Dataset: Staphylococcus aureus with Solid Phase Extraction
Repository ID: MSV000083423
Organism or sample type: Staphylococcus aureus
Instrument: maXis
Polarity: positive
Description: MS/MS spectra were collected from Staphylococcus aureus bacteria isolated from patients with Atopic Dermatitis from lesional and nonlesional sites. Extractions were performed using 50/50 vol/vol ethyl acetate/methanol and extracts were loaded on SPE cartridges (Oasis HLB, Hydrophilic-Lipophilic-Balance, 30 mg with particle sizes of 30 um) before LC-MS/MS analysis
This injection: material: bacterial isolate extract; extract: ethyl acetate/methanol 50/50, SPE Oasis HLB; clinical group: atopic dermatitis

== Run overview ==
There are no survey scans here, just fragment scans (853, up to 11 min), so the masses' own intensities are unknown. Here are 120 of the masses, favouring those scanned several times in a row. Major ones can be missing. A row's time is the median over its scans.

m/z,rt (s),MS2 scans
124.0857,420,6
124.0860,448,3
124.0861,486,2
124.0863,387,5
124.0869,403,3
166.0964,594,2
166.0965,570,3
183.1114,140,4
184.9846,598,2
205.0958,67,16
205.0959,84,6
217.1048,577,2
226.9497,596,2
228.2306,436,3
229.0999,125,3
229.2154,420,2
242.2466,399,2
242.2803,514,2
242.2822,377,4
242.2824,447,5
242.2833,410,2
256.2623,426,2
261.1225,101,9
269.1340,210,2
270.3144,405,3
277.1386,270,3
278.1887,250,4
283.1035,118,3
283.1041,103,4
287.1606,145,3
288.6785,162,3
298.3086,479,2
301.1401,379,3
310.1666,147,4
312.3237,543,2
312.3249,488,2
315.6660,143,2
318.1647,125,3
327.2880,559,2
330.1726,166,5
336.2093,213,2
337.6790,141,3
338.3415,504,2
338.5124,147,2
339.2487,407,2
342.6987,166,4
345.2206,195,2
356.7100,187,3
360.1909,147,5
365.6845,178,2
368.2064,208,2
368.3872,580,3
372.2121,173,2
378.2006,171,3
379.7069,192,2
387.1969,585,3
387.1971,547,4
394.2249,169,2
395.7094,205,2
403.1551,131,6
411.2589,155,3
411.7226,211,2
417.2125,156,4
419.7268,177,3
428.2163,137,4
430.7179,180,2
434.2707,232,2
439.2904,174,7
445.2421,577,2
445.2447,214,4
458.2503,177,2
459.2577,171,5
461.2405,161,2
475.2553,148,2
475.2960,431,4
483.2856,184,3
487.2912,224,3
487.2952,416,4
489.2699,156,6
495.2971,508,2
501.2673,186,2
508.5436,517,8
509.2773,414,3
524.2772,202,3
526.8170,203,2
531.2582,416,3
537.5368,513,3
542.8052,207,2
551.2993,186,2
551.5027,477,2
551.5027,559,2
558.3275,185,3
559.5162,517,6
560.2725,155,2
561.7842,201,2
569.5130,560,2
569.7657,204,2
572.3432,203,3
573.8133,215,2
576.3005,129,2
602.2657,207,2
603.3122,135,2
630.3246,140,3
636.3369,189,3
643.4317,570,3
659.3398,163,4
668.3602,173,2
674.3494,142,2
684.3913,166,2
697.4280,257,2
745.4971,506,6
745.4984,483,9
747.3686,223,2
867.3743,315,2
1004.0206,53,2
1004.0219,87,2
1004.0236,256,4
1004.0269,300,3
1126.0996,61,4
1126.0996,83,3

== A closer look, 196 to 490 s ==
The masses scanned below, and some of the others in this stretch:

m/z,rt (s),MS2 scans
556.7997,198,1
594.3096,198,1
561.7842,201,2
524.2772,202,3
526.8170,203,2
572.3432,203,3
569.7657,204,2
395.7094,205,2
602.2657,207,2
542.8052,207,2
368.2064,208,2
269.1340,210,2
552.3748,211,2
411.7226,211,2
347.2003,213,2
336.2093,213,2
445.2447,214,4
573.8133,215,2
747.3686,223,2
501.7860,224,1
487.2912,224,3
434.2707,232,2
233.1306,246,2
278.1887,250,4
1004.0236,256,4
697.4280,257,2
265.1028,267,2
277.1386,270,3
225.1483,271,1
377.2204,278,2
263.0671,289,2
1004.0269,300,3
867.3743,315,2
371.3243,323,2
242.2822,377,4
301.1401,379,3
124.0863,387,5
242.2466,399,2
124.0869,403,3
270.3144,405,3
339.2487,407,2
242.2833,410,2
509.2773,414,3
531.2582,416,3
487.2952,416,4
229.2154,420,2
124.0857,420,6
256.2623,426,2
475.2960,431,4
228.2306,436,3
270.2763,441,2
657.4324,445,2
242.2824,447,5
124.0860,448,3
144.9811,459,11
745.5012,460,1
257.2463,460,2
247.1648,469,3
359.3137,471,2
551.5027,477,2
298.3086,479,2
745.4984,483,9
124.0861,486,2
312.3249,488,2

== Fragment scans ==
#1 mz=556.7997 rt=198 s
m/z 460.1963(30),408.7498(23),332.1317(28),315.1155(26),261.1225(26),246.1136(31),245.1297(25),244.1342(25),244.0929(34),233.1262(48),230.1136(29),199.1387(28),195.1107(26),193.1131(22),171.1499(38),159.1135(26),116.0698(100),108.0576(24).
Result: Fragments with one fitting formula: 116.0698 C5H10NO2+.

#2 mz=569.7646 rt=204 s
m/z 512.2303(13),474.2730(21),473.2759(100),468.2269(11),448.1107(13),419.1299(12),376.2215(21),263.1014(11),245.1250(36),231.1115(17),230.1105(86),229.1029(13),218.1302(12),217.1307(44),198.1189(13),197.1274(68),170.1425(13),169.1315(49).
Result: No confident match or formula.

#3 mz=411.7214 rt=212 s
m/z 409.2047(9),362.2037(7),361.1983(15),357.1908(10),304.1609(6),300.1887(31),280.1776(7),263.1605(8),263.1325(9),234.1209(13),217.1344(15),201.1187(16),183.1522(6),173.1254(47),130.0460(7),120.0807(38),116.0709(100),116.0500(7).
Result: Fragments with one fitting formula: 120.0807 C8H10N+, 116.0709 C5H10NO2+. Possible markers: 120.0807 (phenylalanine immonium).

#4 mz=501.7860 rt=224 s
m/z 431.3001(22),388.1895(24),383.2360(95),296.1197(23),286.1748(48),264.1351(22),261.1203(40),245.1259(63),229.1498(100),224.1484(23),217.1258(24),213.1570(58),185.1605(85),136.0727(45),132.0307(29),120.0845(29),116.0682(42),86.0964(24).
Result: Fragments with one fitting formula: 86.0964 C5H12N+. Possible markers: 86.0964 (leucine or isoleucine immonium).

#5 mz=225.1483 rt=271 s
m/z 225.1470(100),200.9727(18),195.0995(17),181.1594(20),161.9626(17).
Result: Best ion formula, uncertain: C13H21O3+. Estimated probability 0.51.
Assigned peaks:
181.1594: C12H21O+ loss of CO2
195.0995: C11H15O3+ loss of C2H6
225.1470: C13H21O3+ (precursor)

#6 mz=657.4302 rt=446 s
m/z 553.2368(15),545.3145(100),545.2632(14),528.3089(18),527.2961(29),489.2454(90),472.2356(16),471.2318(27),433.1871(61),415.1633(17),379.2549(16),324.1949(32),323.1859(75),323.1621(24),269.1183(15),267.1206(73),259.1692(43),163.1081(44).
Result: Tentatively CC(C)(C)c1cc(CCC(=O)OCC(CO)(CO)COC(=O)CCc2cc(C(C)(C)C)c(O)c(C(C)(C)C)c2)cc(C(C)(C)C)c1O (C39H60O8, [M+H]+). Estimated probability 0.54. Class: Benzene and substituted derivatives. A better scan would help confirm this.
Chance of each structure for C39H60O8 [M+H]+:
CC(C)(C)c1cc(CCC(=O)OCC(CO)(CO)COC(=O)CCc2cc(C(C)(C)C)c(O)c(C(C)(C)C)c2)cc(C(C)(C)C)c1O: 0.54
CC(C)(C)c1cc(CCC(=O)OCC(C)(COC(=O)CCc2cc(C(C)(C)C)c(O)c(C(C)(C)C)c2)C(O)O)cc(C(C)(C)C)c1O: 0.03
none of these: 0.43
Assigned peaks:
259.1692: C17H23O2+
267.1206: C14H19O5+
269.1183: C17H17O3+
323.1621: C21H23O3+
323.1859: C18H27O5+
433.1871: C23H29O8+
471.2318: C27H35O7+
489.2454: C27H37O8+
527.2961: C31H43O7+
545.3145: C31H45O8+

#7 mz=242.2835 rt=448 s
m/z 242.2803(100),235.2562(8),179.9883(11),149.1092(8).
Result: Ion formula C16H36N+; adduct and structure open.

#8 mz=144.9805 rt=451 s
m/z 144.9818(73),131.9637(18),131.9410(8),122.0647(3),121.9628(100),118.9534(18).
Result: Best ion formula, uncertain: C2H7ClO3P+. A better scan would help confirm this. Some main peaks are unassigned, so the spectrum may be mixed.

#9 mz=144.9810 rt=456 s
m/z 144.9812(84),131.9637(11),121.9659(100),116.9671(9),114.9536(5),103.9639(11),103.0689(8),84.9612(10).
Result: Ion formula C5H2N2NaS+; adduct and structure open. A better scan would help confirm this. Some main peaks are unassigned, so the spectrum may be mixed.

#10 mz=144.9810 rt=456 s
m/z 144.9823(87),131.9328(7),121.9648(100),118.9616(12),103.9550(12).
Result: Best ion formula, uncertain: C2H7ClO3P+. Some main peaks are unassigned, so the spectrum may be mixed.

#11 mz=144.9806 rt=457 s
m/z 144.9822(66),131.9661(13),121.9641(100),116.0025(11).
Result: Best ion formula, uncertain: C2H7ClO3P+. Some main peaks are unassigned, so the spectrum may be mixed.

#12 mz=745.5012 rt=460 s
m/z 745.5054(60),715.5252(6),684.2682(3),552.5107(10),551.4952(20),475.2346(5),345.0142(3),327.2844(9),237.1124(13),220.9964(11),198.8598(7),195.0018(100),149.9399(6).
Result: C38H75NaO10P+; most likely C38H75O10P as [M+Na]+. No structure assigned. Estimated probability 0.88.
Assigned peaks:
195.0018: C3H9NaO6P+
237.1124: C13H17O4+
327.2844: C20H39O3+

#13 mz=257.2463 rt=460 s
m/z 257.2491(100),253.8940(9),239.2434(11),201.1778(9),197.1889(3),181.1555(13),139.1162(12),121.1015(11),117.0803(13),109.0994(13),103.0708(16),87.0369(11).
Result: Ion formula C16H33O2+; adduct and structure open. A better scan would help confirm this.

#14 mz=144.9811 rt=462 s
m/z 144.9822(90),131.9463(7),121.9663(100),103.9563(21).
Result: Best ion formula, uncertain: C5H2N2NaS+. A better scan would help confirm this. Some main peaks are unassigned, so the spectrum may be mixed.

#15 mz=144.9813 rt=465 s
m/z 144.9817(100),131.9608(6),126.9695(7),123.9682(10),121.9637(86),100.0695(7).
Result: Best ion formula, uncertain: C2H7ClO3P+.

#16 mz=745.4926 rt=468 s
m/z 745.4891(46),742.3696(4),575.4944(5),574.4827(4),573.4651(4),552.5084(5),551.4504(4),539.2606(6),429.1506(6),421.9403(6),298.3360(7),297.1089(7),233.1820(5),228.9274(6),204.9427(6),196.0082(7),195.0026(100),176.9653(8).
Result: Best ion formula, uncertain: C38H75NaO10P+.

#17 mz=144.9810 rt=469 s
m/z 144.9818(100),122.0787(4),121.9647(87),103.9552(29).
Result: Best ion formula, uncertain: C5H2N2NaS+. A better scan would help confirm this.

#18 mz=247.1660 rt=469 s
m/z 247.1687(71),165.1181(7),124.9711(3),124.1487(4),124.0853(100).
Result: Best ion formula, uncertain: C12H19N6+. A better scan would help confirm this. Estimated probability 0.89.
Assigned peaks:
124.0853: C6H10N3+

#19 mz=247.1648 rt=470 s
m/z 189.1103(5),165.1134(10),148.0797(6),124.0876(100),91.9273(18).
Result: Ion formula C12H19N6+; adduct and structure open. A better scan would help confirm this. Estimated probability 0.92.
Assigned peaks:
124.0876: C6H10N3+
165.1134: C8H13N4+ loss of C4H6N2

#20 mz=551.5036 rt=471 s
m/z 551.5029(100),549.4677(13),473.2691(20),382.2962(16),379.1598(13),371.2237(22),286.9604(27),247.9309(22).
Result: Best ion formula, uncertain: C36H63N4+.

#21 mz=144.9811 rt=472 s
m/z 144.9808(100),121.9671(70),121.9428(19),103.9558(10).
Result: Best ion formula, uncertain: C2H7ClO3P+.

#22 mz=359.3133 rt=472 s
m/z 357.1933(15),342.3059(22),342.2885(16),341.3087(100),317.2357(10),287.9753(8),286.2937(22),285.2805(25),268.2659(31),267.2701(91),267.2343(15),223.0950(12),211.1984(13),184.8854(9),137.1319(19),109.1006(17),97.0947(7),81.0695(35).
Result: Ion formula C21H43O4+; adduct and structure open. A better scan would help confirm this. Some main peaks are unassigned, so the spectrum may be mixed.

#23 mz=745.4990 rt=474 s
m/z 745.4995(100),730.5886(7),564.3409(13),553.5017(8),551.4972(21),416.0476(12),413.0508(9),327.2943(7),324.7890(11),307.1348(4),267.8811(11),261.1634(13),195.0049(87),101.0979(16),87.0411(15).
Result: Best ion formula, uncertain: C38H75NaO10P+. Estimated probability 0.65. Class: Glycerophospholipids.

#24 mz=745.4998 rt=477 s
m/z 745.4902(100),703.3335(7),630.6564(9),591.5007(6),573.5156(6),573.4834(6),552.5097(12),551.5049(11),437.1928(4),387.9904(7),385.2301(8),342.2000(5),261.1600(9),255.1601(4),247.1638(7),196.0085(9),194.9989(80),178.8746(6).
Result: C38H75NaO10P+; most likely C38H75O10P as [M+Na]+. No structure assigned. Estimated probability 0.72.
Assigned peaks:
247.1638: C14H24NaO2+
255.1601: C14H23O4+
591.5007: C37H67O5+
745.4902: C38H75NaO10P+ (precursor)

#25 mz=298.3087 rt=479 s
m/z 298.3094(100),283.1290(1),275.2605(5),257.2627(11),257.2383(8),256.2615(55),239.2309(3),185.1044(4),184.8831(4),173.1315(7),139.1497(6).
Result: C19H40NO+; most likely C19H39NO as [M+H]+. No structure assigned. Estimated probability 0.79.
Chance of each structure for C19H39NO [M+H]+:
Hexadecanoic acid propylamide, CCCCCCCCCCCCCCCC(=O)NCCC: 0.20
Palmitoylisopropylamide, CCCCCCCCCCCCCCCC(=O)NC(C)C: 0.05
none of these: 0.75
Assigned peaks:
256.2615: C16H34NO+ loss of C3H6
298.3094: C19H40NO+ (precursor)

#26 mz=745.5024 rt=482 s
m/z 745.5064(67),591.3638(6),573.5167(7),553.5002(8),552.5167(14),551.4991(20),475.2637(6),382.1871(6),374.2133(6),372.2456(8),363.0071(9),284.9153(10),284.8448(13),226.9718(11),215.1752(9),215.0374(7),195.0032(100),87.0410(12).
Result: Best ion formula, uncertain: C40H74O10P+.
Assigned peaks:
195.0032: C5H8O6P+
475.2637: C20H44O10P+
553.5002: C38H65O2+
591.3638: C30H56O9P+
745.5064: C40H74O10P+ (precursor)

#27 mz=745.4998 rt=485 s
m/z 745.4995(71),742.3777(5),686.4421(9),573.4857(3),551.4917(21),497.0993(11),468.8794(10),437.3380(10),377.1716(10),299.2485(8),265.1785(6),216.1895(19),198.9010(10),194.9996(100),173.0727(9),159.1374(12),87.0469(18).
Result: C38H75NaO10P+; most likely C38H75O10P as [M+Na]+. No structure assigned. Estimated probability 0.84.
Assigned peaks:
159.1374: C9H19O2+
437.3380: C23H50O5P+
745.4995: C38H75NaO10P+ (precursor)

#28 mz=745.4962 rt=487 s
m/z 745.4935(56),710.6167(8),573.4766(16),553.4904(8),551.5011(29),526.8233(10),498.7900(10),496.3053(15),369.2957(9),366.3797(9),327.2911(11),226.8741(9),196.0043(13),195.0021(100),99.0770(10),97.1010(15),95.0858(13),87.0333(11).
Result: C38H75NaO10P+; most likely C38H75O10P as [M+Na]+. No structure assigned. Estimated probability 0.79. Class: Glycerophospholipids.
Assigned peaks:
95.0858: C7H11+
97.1010: C7H13+
195.0021: C3H9NaO6P+
327.2911: C20H39O3+
745.4935: C38H75NaO10P+ (precursor)

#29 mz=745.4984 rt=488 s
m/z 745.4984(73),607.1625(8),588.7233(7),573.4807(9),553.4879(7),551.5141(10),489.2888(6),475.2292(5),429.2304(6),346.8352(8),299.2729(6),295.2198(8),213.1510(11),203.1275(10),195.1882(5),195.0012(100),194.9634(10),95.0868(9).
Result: C38H75NaO10P+; most likely C38H75O10P as [M+Na]+. No structure assigned. Estimated probability 0.72. Class: Glycerophospholipids.
Assigned peaks:
95.0868: C7H11+
195.0012: C3H9NaO6P+
203.1275: C10H19O4+
489.2888: C23H47NaO7P+
745.4984: C38H75NaO10P+ (precursor)

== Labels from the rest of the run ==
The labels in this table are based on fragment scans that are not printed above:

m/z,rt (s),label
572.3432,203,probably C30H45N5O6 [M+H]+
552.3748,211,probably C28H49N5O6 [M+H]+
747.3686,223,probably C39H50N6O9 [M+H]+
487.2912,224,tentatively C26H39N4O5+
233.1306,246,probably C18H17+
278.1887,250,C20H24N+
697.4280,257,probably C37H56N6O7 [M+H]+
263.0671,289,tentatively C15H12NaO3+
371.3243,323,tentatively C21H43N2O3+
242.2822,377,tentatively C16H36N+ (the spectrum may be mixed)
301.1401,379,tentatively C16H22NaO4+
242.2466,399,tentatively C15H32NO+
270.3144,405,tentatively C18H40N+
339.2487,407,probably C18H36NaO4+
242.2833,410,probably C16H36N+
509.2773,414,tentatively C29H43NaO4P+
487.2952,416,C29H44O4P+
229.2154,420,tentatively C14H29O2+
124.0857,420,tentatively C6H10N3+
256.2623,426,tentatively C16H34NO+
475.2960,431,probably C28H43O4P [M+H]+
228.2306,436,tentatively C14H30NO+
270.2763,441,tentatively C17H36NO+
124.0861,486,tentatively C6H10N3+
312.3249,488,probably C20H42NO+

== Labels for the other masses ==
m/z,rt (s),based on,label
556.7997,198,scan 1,not assigned
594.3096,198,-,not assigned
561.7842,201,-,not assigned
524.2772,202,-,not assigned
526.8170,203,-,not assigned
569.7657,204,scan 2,not assigned
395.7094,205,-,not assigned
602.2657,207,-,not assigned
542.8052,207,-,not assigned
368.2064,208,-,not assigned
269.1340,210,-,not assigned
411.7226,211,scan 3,not assigned
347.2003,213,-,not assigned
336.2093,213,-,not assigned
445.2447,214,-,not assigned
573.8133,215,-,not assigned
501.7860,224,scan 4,not assigned
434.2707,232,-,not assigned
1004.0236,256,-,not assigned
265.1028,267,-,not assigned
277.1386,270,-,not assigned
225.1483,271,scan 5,tentatively C13H21O3+
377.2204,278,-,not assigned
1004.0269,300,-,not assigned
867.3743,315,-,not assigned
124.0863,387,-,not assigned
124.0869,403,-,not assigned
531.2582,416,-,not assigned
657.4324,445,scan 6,"tentatively CC(C)(C)c1cc(CCC(=O)OCC(CO)(CO)COC(=O)CCc2cc(C(C)(C)C)c(O)c(C(C)(C)C)c2)cc(C(C)(C)C)c1O, C39H60O8 [M+H]+, usually a lab contaminant"
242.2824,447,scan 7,probably C16H36N+
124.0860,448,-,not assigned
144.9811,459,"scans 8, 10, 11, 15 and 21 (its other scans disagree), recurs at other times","tentatively C2H7ClO3P+ (the spectrum may be mixed) (perhaps background, or a peak's tail)"
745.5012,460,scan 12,probably C38H75O10P [M+Na]+
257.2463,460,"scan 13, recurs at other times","probably C16H33O2+ (perhaps background, or a peak's tail)"
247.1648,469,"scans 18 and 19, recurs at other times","tentatively C12H19N6+ (perhaps background, or a peak's tail)"
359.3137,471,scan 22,probably C21H43O4+ (the spectrum may be mixed)
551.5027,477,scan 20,tentatively C36H63N4+
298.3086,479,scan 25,probably C19H39NO [M+H]+
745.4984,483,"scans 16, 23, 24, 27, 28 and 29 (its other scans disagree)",probably C38H75O10P [M+Na]+